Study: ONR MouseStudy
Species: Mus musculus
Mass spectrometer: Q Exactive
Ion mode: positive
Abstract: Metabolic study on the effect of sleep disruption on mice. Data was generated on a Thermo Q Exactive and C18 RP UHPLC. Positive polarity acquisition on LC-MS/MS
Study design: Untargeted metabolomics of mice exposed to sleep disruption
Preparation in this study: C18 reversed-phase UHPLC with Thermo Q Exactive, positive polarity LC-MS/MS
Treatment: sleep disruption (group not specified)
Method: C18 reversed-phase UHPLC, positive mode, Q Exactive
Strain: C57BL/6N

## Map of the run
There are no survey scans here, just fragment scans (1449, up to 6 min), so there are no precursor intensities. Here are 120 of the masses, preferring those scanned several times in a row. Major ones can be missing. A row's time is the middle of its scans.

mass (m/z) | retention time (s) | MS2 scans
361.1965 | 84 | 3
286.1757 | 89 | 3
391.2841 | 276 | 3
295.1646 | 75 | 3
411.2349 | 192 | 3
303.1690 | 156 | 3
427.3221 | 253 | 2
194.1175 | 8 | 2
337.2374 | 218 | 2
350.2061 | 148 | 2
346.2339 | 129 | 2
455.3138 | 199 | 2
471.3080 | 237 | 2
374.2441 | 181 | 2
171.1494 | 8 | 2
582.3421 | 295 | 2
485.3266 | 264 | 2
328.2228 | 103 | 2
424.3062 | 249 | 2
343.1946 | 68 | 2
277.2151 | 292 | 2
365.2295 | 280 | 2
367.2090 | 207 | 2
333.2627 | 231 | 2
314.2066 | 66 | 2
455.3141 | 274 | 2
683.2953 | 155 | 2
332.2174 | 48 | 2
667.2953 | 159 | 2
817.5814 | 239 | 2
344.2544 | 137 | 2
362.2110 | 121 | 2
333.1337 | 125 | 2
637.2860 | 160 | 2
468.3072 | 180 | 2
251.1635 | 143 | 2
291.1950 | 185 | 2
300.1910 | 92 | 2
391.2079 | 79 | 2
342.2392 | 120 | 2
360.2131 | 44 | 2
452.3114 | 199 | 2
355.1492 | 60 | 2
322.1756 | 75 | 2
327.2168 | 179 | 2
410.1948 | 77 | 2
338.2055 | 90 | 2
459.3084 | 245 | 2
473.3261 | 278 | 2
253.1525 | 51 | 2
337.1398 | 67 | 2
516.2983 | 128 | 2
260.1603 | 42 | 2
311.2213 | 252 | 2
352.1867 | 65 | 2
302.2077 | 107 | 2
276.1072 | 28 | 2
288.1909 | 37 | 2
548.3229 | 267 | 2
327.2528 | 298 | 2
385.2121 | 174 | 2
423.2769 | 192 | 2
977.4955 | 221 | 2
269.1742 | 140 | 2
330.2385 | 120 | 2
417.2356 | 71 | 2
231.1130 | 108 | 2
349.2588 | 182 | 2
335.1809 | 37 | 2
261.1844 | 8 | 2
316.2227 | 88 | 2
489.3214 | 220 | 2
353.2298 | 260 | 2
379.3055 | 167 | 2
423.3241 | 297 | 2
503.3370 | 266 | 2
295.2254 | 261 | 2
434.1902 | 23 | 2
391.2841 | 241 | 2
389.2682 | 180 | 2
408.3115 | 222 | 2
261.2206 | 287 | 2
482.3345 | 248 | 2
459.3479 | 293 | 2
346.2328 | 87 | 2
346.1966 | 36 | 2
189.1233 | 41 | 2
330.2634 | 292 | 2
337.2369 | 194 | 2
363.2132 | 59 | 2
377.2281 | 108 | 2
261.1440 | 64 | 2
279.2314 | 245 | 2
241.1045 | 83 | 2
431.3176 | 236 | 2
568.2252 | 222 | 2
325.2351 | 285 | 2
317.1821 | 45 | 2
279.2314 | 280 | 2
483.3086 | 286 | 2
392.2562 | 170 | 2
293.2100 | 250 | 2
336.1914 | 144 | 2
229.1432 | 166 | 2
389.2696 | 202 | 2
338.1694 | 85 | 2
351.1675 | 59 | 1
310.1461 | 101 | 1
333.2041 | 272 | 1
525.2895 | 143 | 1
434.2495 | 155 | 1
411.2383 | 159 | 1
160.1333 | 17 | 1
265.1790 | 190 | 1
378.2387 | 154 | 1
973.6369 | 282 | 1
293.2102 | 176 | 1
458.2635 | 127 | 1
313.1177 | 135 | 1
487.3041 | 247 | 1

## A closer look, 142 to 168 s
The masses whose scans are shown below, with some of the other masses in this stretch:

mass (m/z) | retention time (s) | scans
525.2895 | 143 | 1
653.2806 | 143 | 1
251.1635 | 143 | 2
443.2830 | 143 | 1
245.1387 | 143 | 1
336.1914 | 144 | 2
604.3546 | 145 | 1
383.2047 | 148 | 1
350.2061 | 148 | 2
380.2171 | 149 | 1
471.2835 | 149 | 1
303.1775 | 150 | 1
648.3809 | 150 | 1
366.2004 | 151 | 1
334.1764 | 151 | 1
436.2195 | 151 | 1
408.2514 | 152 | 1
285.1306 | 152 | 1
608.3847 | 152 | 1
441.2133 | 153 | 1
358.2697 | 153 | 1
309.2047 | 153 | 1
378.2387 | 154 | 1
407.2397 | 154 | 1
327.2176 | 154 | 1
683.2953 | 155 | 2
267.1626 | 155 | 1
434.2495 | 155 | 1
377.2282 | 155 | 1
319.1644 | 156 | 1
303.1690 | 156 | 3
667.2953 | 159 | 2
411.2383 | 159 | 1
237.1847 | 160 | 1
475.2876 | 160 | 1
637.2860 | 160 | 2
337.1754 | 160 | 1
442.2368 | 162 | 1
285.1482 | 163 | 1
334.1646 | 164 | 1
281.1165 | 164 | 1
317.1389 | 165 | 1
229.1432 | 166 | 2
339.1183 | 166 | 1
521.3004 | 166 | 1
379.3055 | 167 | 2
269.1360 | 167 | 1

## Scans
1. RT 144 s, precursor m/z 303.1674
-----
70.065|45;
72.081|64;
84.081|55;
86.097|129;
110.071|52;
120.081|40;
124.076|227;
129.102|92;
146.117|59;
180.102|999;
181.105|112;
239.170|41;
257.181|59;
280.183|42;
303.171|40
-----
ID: Small ions: 86.097 C5H12N+, 84.081 C5H10N+, 72.081 C4H10N+.

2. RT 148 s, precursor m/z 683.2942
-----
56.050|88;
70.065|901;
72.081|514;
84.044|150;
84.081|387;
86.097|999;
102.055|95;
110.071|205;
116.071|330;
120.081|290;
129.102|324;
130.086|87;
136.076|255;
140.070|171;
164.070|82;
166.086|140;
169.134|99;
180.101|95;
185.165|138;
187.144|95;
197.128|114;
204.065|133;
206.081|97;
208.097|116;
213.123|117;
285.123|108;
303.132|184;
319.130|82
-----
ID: Small ions: 136.076 C8H10NO+, 130.086 C6H12NO2+, 120.081 C8H10N+, 116.071 C5H10NO2+, 102.055 C4H8NO2+, 86.097 C5H12N+, 84.081 C5H10N+, 84.044 C4H6NO+, 72.081 C4H10N+, 70.065 C4H8N+, 56.050 C3H6N+.

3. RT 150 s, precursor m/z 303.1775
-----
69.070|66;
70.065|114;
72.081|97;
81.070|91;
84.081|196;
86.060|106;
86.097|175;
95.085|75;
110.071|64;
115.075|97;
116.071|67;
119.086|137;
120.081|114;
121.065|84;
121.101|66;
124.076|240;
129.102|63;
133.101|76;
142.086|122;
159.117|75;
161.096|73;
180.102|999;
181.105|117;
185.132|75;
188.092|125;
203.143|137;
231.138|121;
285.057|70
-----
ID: Small ions: 159.117 C12H15+, 120.081 C8H10N+, 119.086 C9H11+, 116.071 C5H10NO2+, 95.085 C7H11+, 86.097 C5H12N+, 86.060 C4H8NO+, 84.081 C5H10N+, 81.070 C6H9+, 72.081 C4H10N+, 70.065 C4H8N+, 69.070 C5H9+.

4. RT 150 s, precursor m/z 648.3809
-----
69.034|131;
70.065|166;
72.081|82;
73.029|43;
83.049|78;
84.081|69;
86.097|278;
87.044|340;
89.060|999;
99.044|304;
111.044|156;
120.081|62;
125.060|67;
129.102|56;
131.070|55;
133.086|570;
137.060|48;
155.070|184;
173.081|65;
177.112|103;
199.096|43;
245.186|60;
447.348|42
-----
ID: Tentative composition C28H58NO15+.
Peak formulas, by exact mass: m/z 69.034 C4H5O+; m/z 73.029 C3H5O2+; m/z 83.049 C5H7O+; m/z 87.044 C4H7O2+; m/z 89.060 C4H9O2+; m/z 99.044 C5H7O2+; m/z 111.044 C6H7O2+; m/z 125.060 C7H9O2+; m/z 131.070 C6H11O3+; m/z 137.060 C8H9O2+; m/z 155.070 C8H11O3+; m/z 173.081 C8H13O4+; m/z 177.112 C8H17O4+; m/z 199.096 C10H15O4+

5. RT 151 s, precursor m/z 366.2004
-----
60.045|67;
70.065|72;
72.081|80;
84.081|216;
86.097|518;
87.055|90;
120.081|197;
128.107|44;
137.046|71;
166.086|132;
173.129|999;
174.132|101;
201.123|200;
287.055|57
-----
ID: [M+H]+ of C18H27N3O5; a weak lead is Ser-Leu-Phe, CC(C)CC(NC(=O)C(N)CO)C(=O)NC(Cc1ccccc1)C(=O)O or something close to it.
Chance of each structure for C18H27N3O5 [M+H]+: 26% Ser-Leu-Phe, CC(C)CC(NC(=O)C(N)CO)C(=O)NC(Cc1ccccc1)C(=O)O; 7% Ser-Ile-Phe, CCC(C)C(NC(=O)C(N)CO)C(=O)NC(Cc1ccccc1)C(=O)O; 67% other
Peak formulas, by exact mass: m/z 60.045 C2H6NO+; m/z 70.065 C4H8N+; m/z 72.081 C4H10N+; m/z 84.081 C5H10N+; m/z 86.097 C5H12N+; m/z 87.055 C3H7N2O+; m/z 120.081 C8H10N+; m/z 128.107 C7H14NO+; m/z 166.086 C9H12NO2+; m/z 173.129 C8H17N2O2+; m/z 201.123 C9H17N2O3+

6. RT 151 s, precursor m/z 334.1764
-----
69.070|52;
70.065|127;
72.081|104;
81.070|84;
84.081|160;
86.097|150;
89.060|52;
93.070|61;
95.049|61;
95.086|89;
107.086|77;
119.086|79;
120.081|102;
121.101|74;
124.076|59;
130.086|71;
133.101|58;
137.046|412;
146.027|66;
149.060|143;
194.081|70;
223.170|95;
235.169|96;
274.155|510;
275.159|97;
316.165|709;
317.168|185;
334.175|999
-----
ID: Ion C17H24N3O4+, likely [M+H]+ of C17H23N3O4; structure open. This scan alone may not settle the call.
Peak formulas, by exact mass: m/z 69.070 C5H9+; m/z 70.065 C4H8N+; m/z 72.081 C4H10N+; m/z 81.070 C6H9+; m/z 84.081 C5H10N+; m/z 86.097 C5H12N+; m/z 93.070 C7H9+; m/z 95.049 C6H7O+; m/z 95.086 C7H11+; m/z 107.086 C8H11+; m/z 119.086 C9H11+; m/z 120.081 C8H10N+; m/z 124.076 C7H10NO+; m/z 130.086 C6H12NO2+; m/z 149.060 C9H9O2+; m/z 194.081 C10H12NO3+; m/z 223.170 C14H23O2+; m/z 235.169 C15H23O2+ (C2HN3O2 lost); m/z 274.155 C15H20N3O2+ (C2H4O2 lost); m/z 316.165 C17H22N3O3+ (H2O lost); m/z 334.175 precursor

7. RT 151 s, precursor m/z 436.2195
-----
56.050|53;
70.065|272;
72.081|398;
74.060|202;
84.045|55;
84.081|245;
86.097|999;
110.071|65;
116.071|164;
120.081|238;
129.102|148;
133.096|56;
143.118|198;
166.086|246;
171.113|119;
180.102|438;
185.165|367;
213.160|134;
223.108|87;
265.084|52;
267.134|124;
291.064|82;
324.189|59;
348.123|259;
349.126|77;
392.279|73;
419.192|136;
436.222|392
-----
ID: Tentative composition C20H35KN3O5+. Another ion of the same compound would help confirm this.
Peak formulas, by exact mass: m/z 56.050 C3H6N+; m/z 70.065 C4H8N+; m/z 72.081 C4H10N+; m/z 74.060 C3H8NO+; m/z 84.045 C4H6NO+; m/z 84.081 C5H10N+; m/z 86.097 C5H12N+; m/z 110.071 C5H8N3+; m/z 116.071 C5H10NO2+; m/z 120.081 C8H10N+; m/z 143.118 C7H15N2O+; m/z 166.086 C9H12NO2+; m/z 171.113 C8H15N2O2+; m/z 180.102 C10H14NO2+; m/z 185.165 C10H21N2O+; m/z 213.160 C11H21N2O2+; m/z 223.108 C11H15N2O3+; m/z 265.084 C12H18KO4+; m/z 267.134 C13H19N2O4+; m/z 291.064 C13H16KO5+; m/z 419.192 C20H32KN2O5+ (NH3 lost); m/z 436.222 precursor

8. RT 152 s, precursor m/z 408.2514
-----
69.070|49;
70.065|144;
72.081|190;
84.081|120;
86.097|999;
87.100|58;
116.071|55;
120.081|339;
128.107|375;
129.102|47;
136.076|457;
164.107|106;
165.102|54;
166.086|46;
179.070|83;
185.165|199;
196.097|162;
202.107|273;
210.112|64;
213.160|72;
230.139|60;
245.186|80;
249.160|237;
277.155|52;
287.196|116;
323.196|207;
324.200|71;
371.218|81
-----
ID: Small ions: 120.081 C8H10N+, 116.071 C5H10NO2+, 86.097 C5H12N+, 84.081 C5H10N+, 72.081 C4H10N+, 70.065 C4H8N+.

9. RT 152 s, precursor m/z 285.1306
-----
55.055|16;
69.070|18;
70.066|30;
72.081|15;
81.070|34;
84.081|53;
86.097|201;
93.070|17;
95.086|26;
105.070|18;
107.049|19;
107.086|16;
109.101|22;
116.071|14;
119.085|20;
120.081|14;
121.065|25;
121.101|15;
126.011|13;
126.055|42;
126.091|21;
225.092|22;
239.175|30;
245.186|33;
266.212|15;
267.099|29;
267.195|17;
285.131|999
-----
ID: Small ions: 120.081 C8H10N+, 119.085 C9H11+, 116.071 C5H10NO2+, 109.101 C8H13+, 107.086 C8H11+, 107.049 C7H7O+, 105.070 C8H9+, 95.086 C7H11+, 93.070 C7H9+, 86.097 C5H12N+, 84.081 C5H10N+, 81.070 C6H9+, 72.081 C4H10N+, 70.066 C4H8N+, 69.070 C5H9+, 55.055 C4H7+.

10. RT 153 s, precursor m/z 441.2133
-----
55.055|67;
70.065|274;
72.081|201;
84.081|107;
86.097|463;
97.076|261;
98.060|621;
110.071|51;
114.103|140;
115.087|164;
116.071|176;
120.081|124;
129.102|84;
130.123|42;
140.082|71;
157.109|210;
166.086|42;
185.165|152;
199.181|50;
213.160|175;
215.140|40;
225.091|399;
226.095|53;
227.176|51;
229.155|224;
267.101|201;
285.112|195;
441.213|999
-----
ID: Ion C23H29N4O5+, likely [M+H]+ of C23H28N4O5; structure open.
Chance of each structure for C23H28N4O5 [M+H]+: 13% N=C(N)NCCCCNC(=O)C1c2cc(CCC(=O)O)ccc2OC1c1ccc(O)cc1 (in silico); 3% N=C(N)NCCCCNC(=O)C1C(c2ccc(O)cc2)C(C(=O)O)C1c1ccc(O)cc1 (in silico); 84% other
Peak formulas, by exact mass: m/z 55.055 C4H7+; m/z 70.065 C4H8N+; m/z 72.081 C4H10N+; m/z 84.081 C5H10N+; m/z 86.097 C5H12N+; m/z 97.076 C5H9N2+; m/z 98.060 C5H8NO+; m/z 110.071 C5H8N3+; m/z 114.103 C5H12N3+; m/z 115.087 C5H11N2O+; m/z 116.071 C5H10NO2+; m/z 120.081 C8H10N+; m/z 130.123 C7H16NO+; m/z 140.082 C6H10N3O+; m/z 157.109 C6H13N4O+; m/z 166.086 C9H12NO2+; m/z 185.165 C10H21N2O+; m/z 199.181 C11H23N2O+; m/z 213.160 C11H21N2O2+; m/z 215.140 C10H19N2O3+; m/z 225.091 C15H13O2+; m/z 227.176 C12H23N2O2+; m/z 229.155 C11H21N2O3+; m/z 267.101 C17H15O3+; m/z 285.112 C17H17O4+; m/z 441.213 precursor

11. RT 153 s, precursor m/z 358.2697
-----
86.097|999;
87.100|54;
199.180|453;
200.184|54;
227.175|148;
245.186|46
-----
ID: Ion C18H36N3O4+, likely [M+H]+ of C18H35N3O4; structure open.
Chance of each structure for C18H35N3O4 [M+H]+: 15% Leu-leu-leu, CC(C)CC(N)C(=O)NC(CC(C)C)C(=O)NC(CC(C)C)C(=O)O; 4% Ile-Ile-Ile, CCC(C)C(N)C(=O)NC(C(=O)NC(C(=O)O)C(C)CC)C(C)CC; 81% other
Peak formulas, by exact mass: m/z 86.097 C5H12N+; m/z 199.180 C11H23N2O+; m/z 227.175 C12H23N2O2+; m/z 245.186 C12H25N2O3+

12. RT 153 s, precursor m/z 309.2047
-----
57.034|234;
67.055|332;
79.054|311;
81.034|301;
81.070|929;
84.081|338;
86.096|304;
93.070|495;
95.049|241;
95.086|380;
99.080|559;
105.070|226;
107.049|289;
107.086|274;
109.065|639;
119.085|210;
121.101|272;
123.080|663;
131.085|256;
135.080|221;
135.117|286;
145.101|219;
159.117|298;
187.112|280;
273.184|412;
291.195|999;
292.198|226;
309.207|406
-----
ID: Losses from the precursor: H2O to 291.195, 2 H2O to 273.184. Small ions: 159.117 C12H15+, 145.101 C11H13+, 135.117 C10H15+, 131.085 C10H11+, 119.085 C9H11+, 107.086 C8H11+, 105.070 C8H9+, 95.086 C7H11+, 93.070 C7H9+, 86.096 C5H12N+, 84.081 C5H10N+, 81.070 C6H9+, 81.034 C5H5O+, 79.054 C6H7+, 67.055 C5H7+, 57.034 C3H5O+.

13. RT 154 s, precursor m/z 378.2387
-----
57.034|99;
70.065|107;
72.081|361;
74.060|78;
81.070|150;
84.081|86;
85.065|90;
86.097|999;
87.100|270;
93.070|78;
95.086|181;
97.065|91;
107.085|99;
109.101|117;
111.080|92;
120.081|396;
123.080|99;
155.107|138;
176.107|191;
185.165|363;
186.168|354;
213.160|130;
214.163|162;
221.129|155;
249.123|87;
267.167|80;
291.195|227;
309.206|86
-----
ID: [M+H]+ of C20H31N3O4; a weak lead is Val-Ile-Phe, CCC(C)C(NC(=O)C(N)C(C)C)C(=O)NC(Cc1ccccc1)C(=O)O or something close to it. Likely class: Polypeptides.
Peak formulas, by exact mass: m/z 57.034 C3H5O+; m/z 70.065 C4H8N+; m/z 72.081 C4H10N+; m/z 74.060 C3H8NO+; m/z 81.070 C6H9+; m/z 84.081 C5H10N+; m/z 85.065 C5H9O+; m/z 86.097 C5H12N+; m/z 93.070 C7H9+; m/z 95.086 C7H11+; m/z 97.065 C6H9O+; m/z 107.085 C8H11+; m/z 109.101 C8H13+; m/z 111.080 C7H11O+; m/z 120.081 C8H10N+; m/z 123.080 C8H11O+; m/z 155.107 C9H15O2+; m/z 176.107 C11H14NO+; m/z 185.165 C10H21N2O+; m/z 213.160 C11H21N2O2+; m/z 221.129 C12H17N2O2+; m/z 249.123 C13H17N2O3+; m/z 291.195 C18H27O3+ (C2H5N3O lost); m/z 309.206 C18H29O4+ (C2H3N3 lost)

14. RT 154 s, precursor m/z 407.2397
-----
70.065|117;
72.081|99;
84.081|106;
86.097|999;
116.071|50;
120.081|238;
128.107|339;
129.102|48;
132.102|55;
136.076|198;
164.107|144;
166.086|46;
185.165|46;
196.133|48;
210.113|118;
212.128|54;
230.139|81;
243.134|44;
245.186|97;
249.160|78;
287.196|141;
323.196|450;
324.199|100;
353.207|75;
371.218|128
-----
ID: Tentative composition C18H35N2O8+.
Peak formulas, by exact mass: m/z 70.065 C4H8N+; m/z 72.081 C4H10N+; m/z 84.081 C5H10N+; m/z 86.097 C5H12N+; m/z 116.071 C5H10NO2+; m/z 120.081 C8H10N+; m/z 128.107 C7H14NO+; m/z 132.102 C6H14NO2+; m/z 136.076 C8H10NO+; m/z 164.107 C10H14NO+; m/z 166.086 C9H12NO2+; m/z 185.165 C10H21N2O+; m/z 196.133 C11H18NO2+; m/z 210.113 C11H16NO3+; m/z 212.128 C11H18NO3+; m/z 230.139 C11H20NO4+; m/z 243.134 C11H19N2O4+; m/z 245.186 C12H25N2O3+; m/z 287.196 C14H27N2O4+; m/z 323.196 C17H27N2O4+; m/z 353.207 C18H29N2O5+ (3 H2O lost); m/z 371.218 C18H31N2O6+ (2 H2O lost)

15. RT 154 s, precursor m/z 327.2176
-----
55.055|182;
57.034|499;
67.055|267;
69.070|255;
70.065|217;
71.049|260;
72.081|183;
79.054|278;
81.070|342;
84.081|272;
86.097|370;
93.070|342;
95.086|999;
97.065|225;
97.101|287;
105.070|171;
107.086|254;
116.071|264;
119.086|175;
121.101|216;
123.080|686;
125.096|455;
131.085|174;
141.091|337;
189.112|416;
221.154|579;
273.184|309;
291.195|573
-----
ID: Small ions: 119.086 C9H11+, 116.071 C5H10NO2+, 107.086 C8H11+, 105.070 C8H9+, 97.101 C7H13+, 97.065 C6H9O+, 95.086 C7H11+, 93.070 C7H9+, 86.097 C5H12N+, 84.081 C5H10N+, 81.070 C6H9+, 79.054 C6H7+, 72.081 C4H10N+, 71.049 C4H7O+, 70.065 C4H8N+, 69.070 C5H9+, 67.055 C5H7+, 57.034 C3H5O+, 55.055 C4H7+.

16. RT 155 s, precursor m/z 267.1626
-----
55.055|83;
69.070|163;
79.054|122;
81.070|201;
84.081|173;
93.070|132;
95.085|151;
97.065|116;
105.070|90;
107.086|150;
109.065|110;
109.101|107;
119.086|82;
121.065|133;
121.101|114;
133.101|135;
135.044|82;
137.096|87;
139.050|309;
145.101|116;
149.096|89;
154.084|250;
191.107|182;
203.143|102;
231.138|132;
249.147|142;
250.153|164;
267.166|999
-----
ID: Small ions: 145.101 C11H13+, 119.086 C9H11+, 109.101 C8H13+, 107.086 C8H11+, 105.070 C8H9+, 95.085 C7H11+, 93.070 C7H9+, 84.081 C5H10N+, 81.070 C6H9+, 79.054 C6H7+, 69.070 C5H9+, 55.055 C4H7+.

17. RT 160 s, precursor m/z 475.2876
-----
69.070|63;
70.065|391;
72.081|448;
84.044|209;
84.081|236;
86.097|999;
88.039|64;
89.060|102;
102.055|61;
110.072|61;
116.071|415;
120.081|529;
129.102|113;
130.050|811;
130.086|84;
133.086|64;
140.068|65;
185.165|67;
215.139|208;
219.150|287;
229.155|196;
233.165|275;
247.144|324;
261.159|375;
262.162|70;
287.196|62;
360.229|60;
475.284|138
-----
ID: Small ions: 130.050 C5H8NO3+, 120.081 C8H10N+, 116.071 C5H10NO2+, 102.055 C4H8NO2+, 89.060 C4H9O2+, 88.039 C3H6NO2+, 86.097 C5H12N+, 84.081 C5H10N+, 84.044 C4H6NO+, 72.081 C4H10N+, 70.065 C4H8N+, 69.070 C5H9+.

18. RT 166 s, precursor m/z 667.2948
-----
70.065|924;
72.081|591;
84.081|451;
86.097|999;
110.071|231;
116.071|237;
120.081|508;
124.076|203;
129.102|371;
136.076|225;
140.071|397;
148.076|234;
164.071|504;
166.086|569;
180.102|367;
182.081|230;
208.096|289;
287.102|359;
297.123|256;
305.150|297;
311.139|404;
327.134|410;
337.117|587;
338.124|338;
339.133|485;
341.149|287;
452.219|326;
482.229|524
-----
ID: Ion C34H43N4O10+, likely [M+H]+ of C34H42N4O10; structure open. This scan alone may not settle the call.
Chance of each structure for C34H42N4O10 [M+H]+: 7% Cc1c(C=O)[nH]c(Cc2[nH]c3c(c2C)C(=O)C(C(=O)O)C3c2[nH]c(CC3NC(=O)C(C(O)CO)C3C)c(C)c2CCC(=O)O)c1CCO (in silico); 3% COC(=O)C1C(=O)C2=C(C)C(CC3NC(=O)C(C)=C3CCO)=NC2C1c1[nH]c(CC2NC(=O)C(C(O)CO)=C2C)c(C)c1CCC(=O)O; 90% other
Peak formulas, by exact mass: m/z 70.065 C4H8N+; m/z 72.081 C4H10N+; m/z 84.081 C5H10N+; m/z 86.097 C5H12N+; m/z 110.071 C5H8N3+; m/z 116.071 C5H10NO2+; m/z 120.081 C8H10N+; m/z 124.076 C7H10NO+; m/z 136.076 C8H10NO+; m/z 140.071 C7H10NO2+; m/z 148.076 C9H10NO+; m/z 164.071 C9H10NO2+; m/z 166.086 C9H12NO2+; m/z 180.102 C10H14NO2+; m/z 182.081 C9H12NO3+; m/z 208.096 C11H14NO3+; m/z 287.102 C15H15N2O4+; m/z 297.123 C17H17N2O3+; m/z 305.150 C16H21N2O4+; m/z 311.139 C18H19N2O3+; m/z 327.134 C18H19N2O4+; m/z 337.117 C19H17N2O4+; m/z 338.124 C16H20NO7+; m/z 339.133 C19H19N2O4+; m/z 341.149 C19H21N2O4+; m/z 452.219 C25H30N3O5+; m/z 482.229 C26H32N3O6+

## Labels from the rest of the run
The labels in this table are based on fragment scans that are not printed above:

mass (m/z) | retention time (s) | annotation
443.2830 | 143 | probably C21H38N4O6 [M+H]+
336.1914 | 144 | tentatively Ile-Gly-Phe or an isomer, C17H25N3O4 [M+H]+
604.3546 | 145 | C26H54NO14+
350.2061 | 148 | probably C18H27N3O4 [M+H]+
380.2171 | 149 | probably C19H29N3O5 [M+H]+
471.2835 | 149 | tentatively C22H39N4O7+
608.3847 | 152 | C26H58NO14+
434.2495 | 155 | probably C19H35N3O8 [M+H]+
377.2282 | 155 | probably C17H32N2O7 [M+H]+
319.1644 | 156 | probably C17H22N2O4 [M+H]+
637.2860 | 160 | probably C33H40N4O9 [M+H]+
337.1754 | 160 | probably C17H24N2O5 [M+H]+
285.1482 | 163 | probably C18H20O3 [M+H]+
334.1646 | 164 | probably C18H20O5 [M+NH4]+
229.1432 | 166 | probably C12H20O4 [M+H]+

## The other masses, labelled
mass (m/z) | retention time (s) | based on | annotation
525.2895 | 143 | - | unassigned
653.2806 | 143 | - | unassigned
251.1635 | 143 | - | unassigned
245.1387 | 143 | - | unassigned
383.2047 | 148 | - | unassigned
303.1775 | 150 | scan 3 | unassigned
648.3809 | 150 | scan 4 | tentatively C28H58NO15+
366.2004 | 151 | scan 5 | tentatively Ser-Leu-Phe or an isomer, C18H27N3O5 [M+H]+
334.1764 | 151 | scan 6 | probably C17H23N3O4 [M+H]+
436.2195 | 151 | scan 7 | tentatively C20H35KN3O5+
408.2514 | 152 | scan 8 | unassigned
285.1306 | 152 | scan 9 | unassigned
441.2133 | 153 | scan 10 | probably C23H28N4O5 [M+H]+
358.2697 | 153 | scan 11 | probably C18H35N3O4 [M+H]+
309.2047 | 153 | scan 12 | unassigned
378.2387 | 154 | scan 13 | tentatively Val-Ile-Phe or an isomer, C20H31N3O4 [M+H]+
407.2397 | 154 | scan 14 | tentatively C18H35N2O8+
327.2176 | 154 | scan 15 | unassigned
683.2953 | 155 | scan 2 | unassigned
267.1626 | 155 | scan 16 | unassigned
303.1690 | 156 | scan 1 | unassigned
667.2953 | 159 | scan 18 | probably C34H42N4O10 [M+H]+
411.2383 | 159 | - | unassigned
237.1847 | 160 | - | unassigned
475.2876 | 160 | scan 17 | unassigned
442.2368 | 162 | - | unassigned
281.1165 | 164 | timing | probably [M+H-2H2O]+ of the molecule that gives 334.1646 (C18H20O5)
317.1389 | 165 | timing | probably [M+H]+ of the molecule that gives 334.1646 (C18H20O5)
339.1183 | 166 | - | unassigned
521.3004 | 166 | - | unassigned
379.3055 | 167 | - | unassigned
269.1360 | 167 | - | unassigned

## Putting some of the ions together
- At 164 s, 3 masses probably come from one molecule, C18H20O5: 334.1646 [M+NH4]+, 317.1389 [M+H]+ and 281.1165 [M+H-2H2O]+.